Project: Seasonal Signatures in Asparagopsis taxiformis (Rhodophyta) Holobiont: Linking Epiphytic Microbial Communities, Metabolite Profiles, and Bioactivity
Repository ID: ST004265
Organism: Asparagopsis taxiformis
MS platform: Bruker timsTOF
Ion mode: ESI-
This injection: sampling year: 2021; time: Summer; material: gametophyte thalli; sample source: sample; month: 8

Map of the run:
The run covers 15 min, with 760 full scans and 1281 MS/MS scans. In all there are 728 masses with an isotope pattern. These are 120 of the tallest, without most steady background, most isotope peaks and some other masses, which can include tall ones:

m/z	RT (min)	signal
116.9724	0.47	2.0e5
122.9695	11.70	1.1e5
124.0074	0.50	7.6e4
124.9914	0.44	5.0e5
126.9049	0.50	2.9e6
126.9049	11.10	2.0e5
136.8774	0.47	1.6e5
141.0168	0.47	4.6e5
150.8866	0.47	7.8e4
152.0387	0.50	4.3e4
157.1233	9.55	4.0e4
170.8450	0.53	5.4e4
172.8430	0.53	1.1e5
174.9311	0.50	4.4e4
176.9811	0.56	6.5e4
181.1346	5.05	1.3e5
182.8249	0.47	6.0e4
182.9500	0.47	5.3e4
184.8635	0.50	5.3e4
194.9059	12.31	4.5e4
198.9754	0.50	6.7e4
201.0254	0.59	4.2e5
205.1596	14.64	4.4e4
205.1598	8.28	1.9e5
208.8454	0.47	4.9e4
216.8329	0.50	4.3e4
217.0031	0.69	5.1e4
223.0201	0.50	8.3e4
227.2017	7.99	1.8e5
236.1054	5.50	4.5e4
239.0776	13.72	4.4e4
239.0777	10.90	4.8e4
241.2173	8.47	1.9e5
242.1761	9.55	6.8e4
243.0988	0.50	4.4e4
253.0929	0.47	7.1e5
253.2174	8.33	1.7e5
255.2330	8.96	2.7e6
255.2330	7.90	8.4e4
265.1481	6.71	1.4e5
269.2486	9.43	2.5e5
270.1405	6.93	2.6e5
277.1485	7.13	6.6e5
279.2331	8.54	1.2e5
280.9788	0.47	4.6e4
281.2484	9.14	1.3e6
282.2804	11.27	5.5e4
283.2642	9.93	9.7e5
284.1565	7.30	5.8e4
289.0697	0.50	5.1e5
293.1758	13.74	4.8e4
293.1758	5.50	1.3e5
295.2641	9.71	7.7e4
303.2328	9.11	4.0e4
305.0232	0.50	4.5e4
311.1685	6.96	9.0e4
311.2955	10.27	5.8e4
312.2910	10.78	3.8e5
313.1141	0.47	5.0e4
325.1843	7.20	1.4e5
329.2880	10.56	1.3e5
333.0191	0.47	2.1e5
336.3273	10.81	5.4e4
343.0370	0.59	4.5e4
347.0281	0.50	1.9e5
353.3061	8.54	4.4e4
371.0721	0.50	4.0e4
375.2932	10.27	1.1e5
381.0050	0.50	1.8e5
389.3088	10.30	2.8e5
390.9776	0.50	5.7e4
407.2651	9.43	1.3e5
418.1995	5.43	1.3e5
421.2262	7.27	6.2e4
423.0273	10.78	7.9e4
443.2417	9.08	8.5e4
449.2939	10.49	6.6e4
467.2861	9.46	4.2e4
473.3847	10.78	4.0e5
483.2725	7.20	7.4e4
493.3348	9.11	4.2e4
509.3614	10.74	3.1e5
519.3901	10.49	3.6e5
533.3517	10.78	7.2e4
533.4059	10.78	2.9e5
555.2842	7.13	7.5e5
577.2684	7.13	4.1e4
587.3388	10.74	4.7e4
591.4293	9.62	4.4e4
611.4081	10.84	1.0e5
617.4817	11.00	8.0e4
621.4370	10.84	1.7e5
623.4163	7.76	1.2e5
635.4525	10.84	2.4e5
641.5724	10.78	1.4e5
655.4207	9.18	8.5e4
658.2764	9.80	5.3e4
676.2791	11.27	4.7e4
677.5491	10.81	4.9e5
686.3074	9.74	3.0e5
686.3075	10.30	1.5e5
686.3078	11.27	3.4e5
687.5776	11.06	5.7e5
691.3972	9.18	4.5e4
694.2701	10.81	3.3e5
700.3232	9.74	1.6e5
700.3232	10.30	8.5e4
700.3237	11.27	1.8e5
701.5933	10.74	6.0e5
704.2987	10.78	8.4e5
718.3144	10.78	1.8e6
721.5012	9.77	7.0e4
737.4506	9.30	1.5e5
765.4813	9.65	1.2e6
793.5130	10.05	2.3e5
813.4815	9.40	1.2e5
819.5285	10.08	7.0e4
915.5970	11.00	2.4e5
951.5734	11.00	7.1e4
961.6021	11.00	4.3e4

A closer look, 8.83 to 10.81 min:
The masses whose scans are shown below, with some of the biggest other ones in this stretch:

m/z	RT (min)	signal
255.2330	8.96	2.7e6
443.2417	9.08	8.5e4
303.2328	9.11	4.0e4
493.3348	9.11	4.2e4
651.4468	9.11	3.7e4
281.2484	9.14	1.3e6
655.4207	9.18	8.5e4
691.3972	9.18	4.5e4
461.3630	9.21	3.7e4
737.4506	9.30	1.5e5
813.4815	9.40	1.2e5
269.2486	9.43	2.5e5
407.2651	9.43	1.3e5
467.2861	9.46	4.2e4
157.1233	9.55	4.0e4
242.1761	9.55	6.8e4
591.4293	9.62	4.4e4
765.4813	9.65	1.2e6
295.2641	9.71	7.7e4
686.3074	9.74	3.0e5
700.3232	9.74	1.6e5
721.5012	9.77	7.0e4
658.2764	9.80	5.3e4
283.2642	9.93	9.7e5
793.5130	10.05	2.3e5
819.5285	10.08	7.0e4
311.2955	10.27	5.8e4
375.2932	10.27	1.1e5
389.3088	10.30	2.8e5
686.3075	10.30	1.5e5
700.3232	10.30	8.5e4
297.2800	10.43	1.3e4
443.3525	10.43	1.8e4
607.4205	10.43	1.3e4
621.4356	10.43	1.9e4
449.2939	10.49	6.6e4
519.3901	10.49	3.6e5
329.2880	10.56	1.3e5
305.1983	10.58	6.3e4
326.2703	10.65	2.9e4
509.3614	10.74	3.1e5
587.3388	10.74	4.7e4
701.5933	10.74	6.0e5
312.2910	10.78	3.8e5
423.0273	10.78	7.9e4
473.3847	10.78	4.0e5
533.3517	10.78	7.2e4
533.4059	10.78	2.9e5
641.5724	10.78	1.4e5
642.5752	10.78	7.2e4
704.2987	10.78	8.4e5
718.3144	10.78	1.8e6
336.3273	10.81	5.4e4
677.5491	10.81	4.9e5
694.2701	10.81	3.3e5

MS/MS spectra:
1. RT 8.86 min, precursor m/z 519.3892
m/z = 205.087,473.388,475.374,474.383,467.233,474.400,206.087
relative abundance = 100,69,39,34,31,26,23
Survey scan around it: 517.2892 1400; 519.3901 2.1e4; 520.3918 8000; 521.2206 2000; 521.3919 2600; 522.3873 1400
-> Ion formula probably C28H55O8-. This scan alone may not settle the call.

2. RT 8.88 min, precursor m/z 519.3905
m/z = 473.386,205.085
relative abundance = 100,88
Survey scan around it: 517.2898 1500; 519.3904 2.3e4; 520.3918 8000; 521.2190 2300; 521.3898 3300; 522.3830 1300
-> Ion formula probably C28H55O8-.

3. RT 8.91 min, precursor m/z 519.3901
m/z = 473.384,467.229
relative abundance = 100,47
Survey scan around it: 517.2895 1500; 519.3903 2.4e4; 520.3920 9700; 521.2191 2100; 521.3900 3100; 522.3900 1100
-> Ion formula probably C28H55O8-.

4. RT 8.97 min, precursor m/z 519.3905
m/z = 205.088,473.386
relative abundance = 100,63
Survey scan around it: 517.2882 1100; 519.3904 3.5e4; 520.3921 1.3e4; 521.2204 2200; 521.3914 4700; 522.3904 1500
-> Fragments: 473.386 C27H53O6-, 205.088 C12H13O3-. Ion formula probably C28H55O8-.

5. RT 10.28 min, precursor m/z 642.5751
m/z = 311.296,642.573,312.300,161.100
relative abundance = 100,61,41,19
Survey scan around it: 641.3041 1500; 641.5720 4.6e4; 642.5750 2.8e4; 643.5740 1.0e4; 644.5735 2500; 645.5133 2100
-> Composition C39H77O6-; not identified further. The selected precursor is its M+1 isotope peak.

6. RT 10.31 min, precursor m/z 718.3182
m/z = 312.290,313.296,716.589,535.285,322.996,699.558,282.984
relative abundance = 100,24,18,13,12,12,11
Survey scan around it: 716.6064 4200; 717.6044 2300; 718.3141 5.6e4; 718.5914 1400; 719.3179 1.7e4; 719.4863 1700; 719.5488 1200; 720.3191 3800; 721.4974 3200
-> Best formula C34H44F3N7O7 as [M-H]-; not identified further.

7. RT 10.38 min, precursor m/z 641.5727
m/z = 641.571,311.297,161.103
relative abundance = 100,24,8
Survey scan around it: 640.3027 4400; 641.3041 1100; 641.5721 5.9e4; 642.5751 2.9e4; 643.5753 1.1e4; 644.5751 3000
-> Ion formula probably C39H77O6-.

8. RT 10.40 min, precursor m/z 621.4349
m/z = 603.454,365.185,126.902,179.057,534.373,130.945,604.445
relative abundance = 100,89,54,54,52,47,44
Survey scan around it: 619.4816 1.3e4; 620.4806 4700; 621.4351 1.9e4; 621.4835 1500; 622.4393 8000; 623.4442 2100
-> Ion formula probably C36H61O8-. This scan alone may not settle the call. Some main peaks are unassigned, so the spectrum may be mixed.

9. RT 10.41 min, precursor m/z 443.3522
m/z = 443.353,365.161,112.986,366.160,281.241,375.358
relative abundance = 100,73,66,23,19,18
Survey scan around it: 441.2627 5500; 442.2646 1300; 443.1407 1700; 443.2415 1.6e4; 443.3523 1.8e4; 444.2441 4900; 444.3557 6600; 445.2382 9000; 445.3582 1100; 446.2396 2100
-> Composition C29H47O3-; not identified further. This scan alone may not settle the call. Some main peaks are unassigned, so the spectrum may be mixed.

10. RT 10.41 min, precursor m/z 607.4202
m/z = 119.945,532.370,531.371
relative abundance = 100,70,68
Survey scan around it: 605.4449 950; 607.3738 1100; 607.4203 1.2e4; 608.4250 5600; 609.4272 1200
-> Ion formula probably C35H59O8-. This scan alone may not settle the call. Some main peaks are unassigned, so the spectrum may be mixed.

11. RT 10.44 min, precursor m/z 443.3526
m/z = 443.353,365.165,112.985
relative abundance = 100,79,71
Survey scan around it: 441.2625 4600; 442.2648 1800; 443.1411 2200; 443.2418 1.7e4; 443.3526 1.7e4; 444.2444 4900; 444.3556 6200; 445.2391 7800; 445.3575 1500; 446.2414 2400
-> Composition C29H47O3-; not identified further. This scan alone may not settle the call. Some main peaks are unassigned, so the spectrum may be mixed. The spectrum may be mixed.

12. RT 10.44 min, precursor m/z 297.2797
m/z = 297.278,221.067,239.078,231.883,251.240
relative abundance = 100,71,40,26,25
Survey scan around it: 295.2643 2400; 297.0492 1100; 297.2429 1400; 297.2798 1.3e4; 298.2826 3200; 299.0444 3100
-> Composition C19H37O2-; not identified further. Some main peaks are unassigned, so the spectrum may be mixed.

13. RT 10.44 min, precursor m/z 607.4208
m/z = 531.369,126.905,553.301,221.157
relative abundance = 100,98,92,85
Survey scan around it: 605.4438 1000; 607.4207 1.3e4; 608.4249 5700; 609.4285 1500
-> Ion formula probably C35H59O8-. This scan alone may not settle the call. Some main peaks are unassigned, so the spectrum may be mixed.

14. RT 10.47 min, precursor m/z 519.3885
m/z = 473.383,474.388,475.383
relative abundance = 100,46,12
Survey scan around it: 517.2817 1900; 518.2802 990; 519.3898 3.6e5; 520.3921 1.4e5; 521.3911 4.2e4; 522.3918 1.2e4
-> Composition C28H55O8-; not identified further. This scan alone may not settle the call.

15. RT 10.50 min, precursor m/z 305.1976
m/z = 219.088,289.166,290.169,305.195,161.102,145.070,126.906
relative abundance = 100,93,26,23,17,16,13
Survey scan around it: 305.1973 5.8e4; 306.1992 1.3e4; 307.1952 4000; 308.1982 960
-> Tentative formulas, best first: C15H29O6-, score 0.73. If right, neutral C15H30O6, [M-H]-. If C15H29O6-: fragment formulas: 289.166 C14H25O6-, 219.088 C9H15O6-.

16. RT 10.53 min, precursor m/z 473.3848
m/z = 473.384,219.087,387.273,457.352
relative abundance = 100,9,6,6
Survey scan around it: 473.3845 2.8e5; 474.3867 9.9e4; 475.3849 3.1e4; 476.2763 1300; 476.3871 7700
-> Ion formula probably C27H53O6-. This scan alone may not settle the call.

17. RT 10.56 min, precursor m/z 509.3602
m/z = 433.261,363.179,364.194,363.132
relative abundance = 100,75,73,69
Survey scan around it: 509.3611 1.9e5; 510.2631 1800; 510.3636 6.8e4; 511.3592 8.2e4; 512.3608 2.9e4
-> Ion formula probably C27H54ClO6-. Another ion of the same compound would help confirm this. Some main peaks are unassigned, so the spectrum may be mixed.

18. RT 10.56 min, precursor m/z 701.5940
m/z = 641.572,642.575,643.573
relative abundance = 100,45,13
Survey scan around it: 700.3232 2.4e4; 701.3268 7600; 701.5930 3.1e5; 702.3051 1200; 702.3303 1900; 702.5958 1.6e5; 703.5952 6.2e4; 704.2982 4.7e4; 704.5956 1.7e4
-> Ion formula probably C41H81O8-. Another ion of the same compound would help confirm this.

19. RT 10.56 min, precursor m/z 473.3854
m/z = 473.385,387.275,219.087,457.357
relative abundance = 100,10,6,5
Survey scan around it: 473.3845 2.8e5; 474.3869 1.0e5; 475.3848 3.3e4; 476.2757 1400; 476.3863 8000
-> Ion formula probably C27H53O6-. This scan alone may not settle the call.

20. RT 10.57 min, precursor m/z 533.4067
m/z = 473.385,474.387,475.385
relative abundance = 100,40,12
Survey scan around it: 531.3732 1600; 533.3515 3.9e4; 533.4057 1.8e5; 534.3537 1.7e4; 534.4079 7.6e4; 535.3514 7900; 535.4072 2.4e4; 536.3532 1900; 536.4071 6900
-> Ion formula probably C29H57O8-. Another ion of the same compound would help confirm this.

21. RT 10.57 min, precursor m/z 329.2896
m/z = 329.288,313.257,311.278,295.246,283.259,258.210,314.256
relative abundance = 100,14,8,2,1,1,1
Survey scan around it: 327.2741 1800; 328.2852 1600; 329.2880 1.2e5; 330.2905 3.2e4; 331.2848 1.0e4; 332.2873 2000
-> Ion formula probably C19H38NO3-. The selected precursor is its M+1 isotope peak.

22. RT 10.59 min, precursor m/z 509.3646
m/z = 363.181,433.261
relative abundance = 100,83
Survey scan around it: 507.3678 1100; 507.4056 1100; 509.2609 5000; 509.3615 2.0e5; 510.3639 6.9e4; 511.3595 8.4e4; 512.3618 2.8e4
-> Appears at about the same time as scan 20, and together they fit one molecule, C27H54O6, as [M+CH3COO]- there and [M+Cl]- here. Going by this scan only: Ion formula probably C33H49O4-. This scan alone may not settle the call. Some main peaks are unassigned, so the spectrum may be mixed.

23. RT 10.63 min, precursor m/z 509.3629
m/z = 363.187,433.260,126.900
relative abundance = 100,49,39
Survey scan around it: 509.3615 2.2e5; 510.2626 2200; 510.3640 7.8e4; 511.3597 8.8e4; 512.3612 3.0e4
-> Elutes with scan 20, and the two masses fit one molecule, C27H54O6, as [M+CH3COO]- there and [M+Cl]- here. That would make the ion C27H54ClO6-.

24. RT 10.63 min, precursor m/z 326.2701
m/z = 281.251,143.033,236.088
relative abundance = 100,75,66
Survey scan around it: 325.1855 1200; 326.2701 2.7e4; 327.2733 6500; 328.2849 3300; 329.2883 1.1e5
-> Composition C19H36NO3-; not identified further. This scan alone may not settle the call. Some main peaks are unassigned, so the spectrum may be mixed.

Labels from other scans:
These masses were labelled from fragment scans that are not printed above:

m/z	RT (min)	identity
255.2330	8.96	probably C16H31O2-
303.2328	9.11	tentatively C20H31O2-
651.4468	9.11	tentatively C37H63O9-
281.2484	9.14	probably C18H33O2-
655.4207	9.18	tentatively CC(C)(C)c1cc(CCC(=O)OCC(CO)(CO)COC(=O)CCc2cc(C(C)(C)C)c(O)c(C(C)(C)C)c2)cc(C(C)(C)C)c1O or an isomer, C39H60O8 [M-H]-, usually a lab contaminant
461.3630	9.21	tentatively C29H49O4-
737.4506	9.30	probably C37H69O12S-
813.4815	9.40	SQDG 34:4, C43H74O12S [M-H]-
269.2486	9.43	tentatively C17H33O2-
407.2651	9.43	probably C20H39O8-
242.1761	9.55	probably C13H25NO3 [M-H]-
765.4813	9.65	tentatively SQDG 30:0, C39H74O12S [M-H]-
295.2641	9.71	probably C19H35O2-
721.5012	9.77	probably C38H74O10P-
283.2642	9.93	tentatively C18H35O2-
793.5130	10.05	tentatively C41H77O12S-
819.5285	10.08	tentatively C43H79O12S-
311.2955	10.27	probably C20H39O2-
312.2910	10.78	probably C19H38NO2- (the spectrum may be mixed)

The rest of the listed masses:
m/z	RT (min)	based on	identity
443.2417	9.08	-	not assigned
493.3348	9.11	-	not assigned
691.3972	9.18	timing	probably [M+Cl]- of the molecule that gives 655.4207 (C39H60O8), usually a lab contaminant
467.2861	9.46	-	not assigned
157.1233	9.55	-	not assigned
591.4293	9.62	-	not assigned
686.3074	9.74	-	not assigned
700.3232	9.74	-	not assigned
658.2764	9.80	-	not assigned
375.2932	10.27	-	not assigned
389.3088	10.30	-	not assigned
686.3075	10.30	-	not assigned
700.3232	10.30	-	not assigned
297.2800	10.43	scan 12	probably C19H37O2- (the spectrum may be mixed)
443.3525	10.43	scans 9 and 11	probably C29H47O3- (the spectrum may be mixed)
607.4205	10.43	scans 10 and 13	tentatively C35H59O8- (the spectrum may be mixed)
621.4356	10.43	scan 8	tentatively C36H61O8- (the spectrum may be mixed)
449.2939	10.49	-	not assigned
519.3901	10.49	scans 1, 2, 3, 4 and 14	tentatively C28H55O8-
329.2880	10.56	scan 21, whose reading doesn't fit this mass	not assigned
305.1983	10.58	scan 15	not assigned
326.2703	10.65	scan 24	probably C19H36NO3- (the spectrum may be mixed)
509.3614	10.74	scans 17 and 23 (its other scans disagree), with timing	probably [M+Cl]- of the molecule that gives 533.4059 (tentatively C27H54O6)
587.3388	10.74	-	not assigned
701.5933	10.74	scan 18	tentatively C41H81O8-, which with 641.5724 and 677.5491 fits [M+CH3COO]- of C39H78O6
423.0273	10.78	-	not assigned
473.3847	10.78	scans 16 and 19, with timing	probably [M-H]- of the molecule that gives 533.4059 (tentatively C27H54O6)
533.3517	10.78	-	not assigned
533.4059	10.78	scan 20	tentatively C29H57O8-, which with 473.3847 and 509.3614 fits [M+CH3COO]- of C27H54O6
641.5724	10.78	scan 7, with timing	probably [M-H]- of the molecule that gives 701.5933 (tentatively C39H78O6)
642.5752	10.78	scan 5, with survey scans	probably an isotope peak of 641.5724
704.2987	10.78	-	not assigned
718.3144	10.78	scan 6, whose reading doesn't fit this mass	not assigned
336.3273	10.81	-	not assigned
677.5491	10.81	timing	probably [M+Cl]- of the molecule that gives 701.5933 (tentatively C39H78O6)
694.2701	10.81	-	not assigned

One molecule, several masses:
- At 9.18 min, 2 masses probably come from one molecule, tentatively CC(C)(C)c1cc(CCC(=O)OCC(CO)(CO)COC(=O)CCc2cc(C(C)(C)C)c(O)c(C(C)(C)C)c2)cc(C(C)(C)C)c1O or an isomer (C39H60O8), usually a lab contaminant: 655.4207 [M-H]- and 691.3972 [M+Cl]-.
- At 10.74 min, 3 masses probably come from one molecule, C39H78O6: 701.5933 [M+CH3COO]-, 641.5724 [M-H]- and 677.5491 [M+Cl]-.
- At 10.78 min, 3 masses probably come from one molecule, C27H54O6: 533.4059 [M+CH3COO]-, 473.3847 [M-H]- and 509.3614 [M+Cl]-.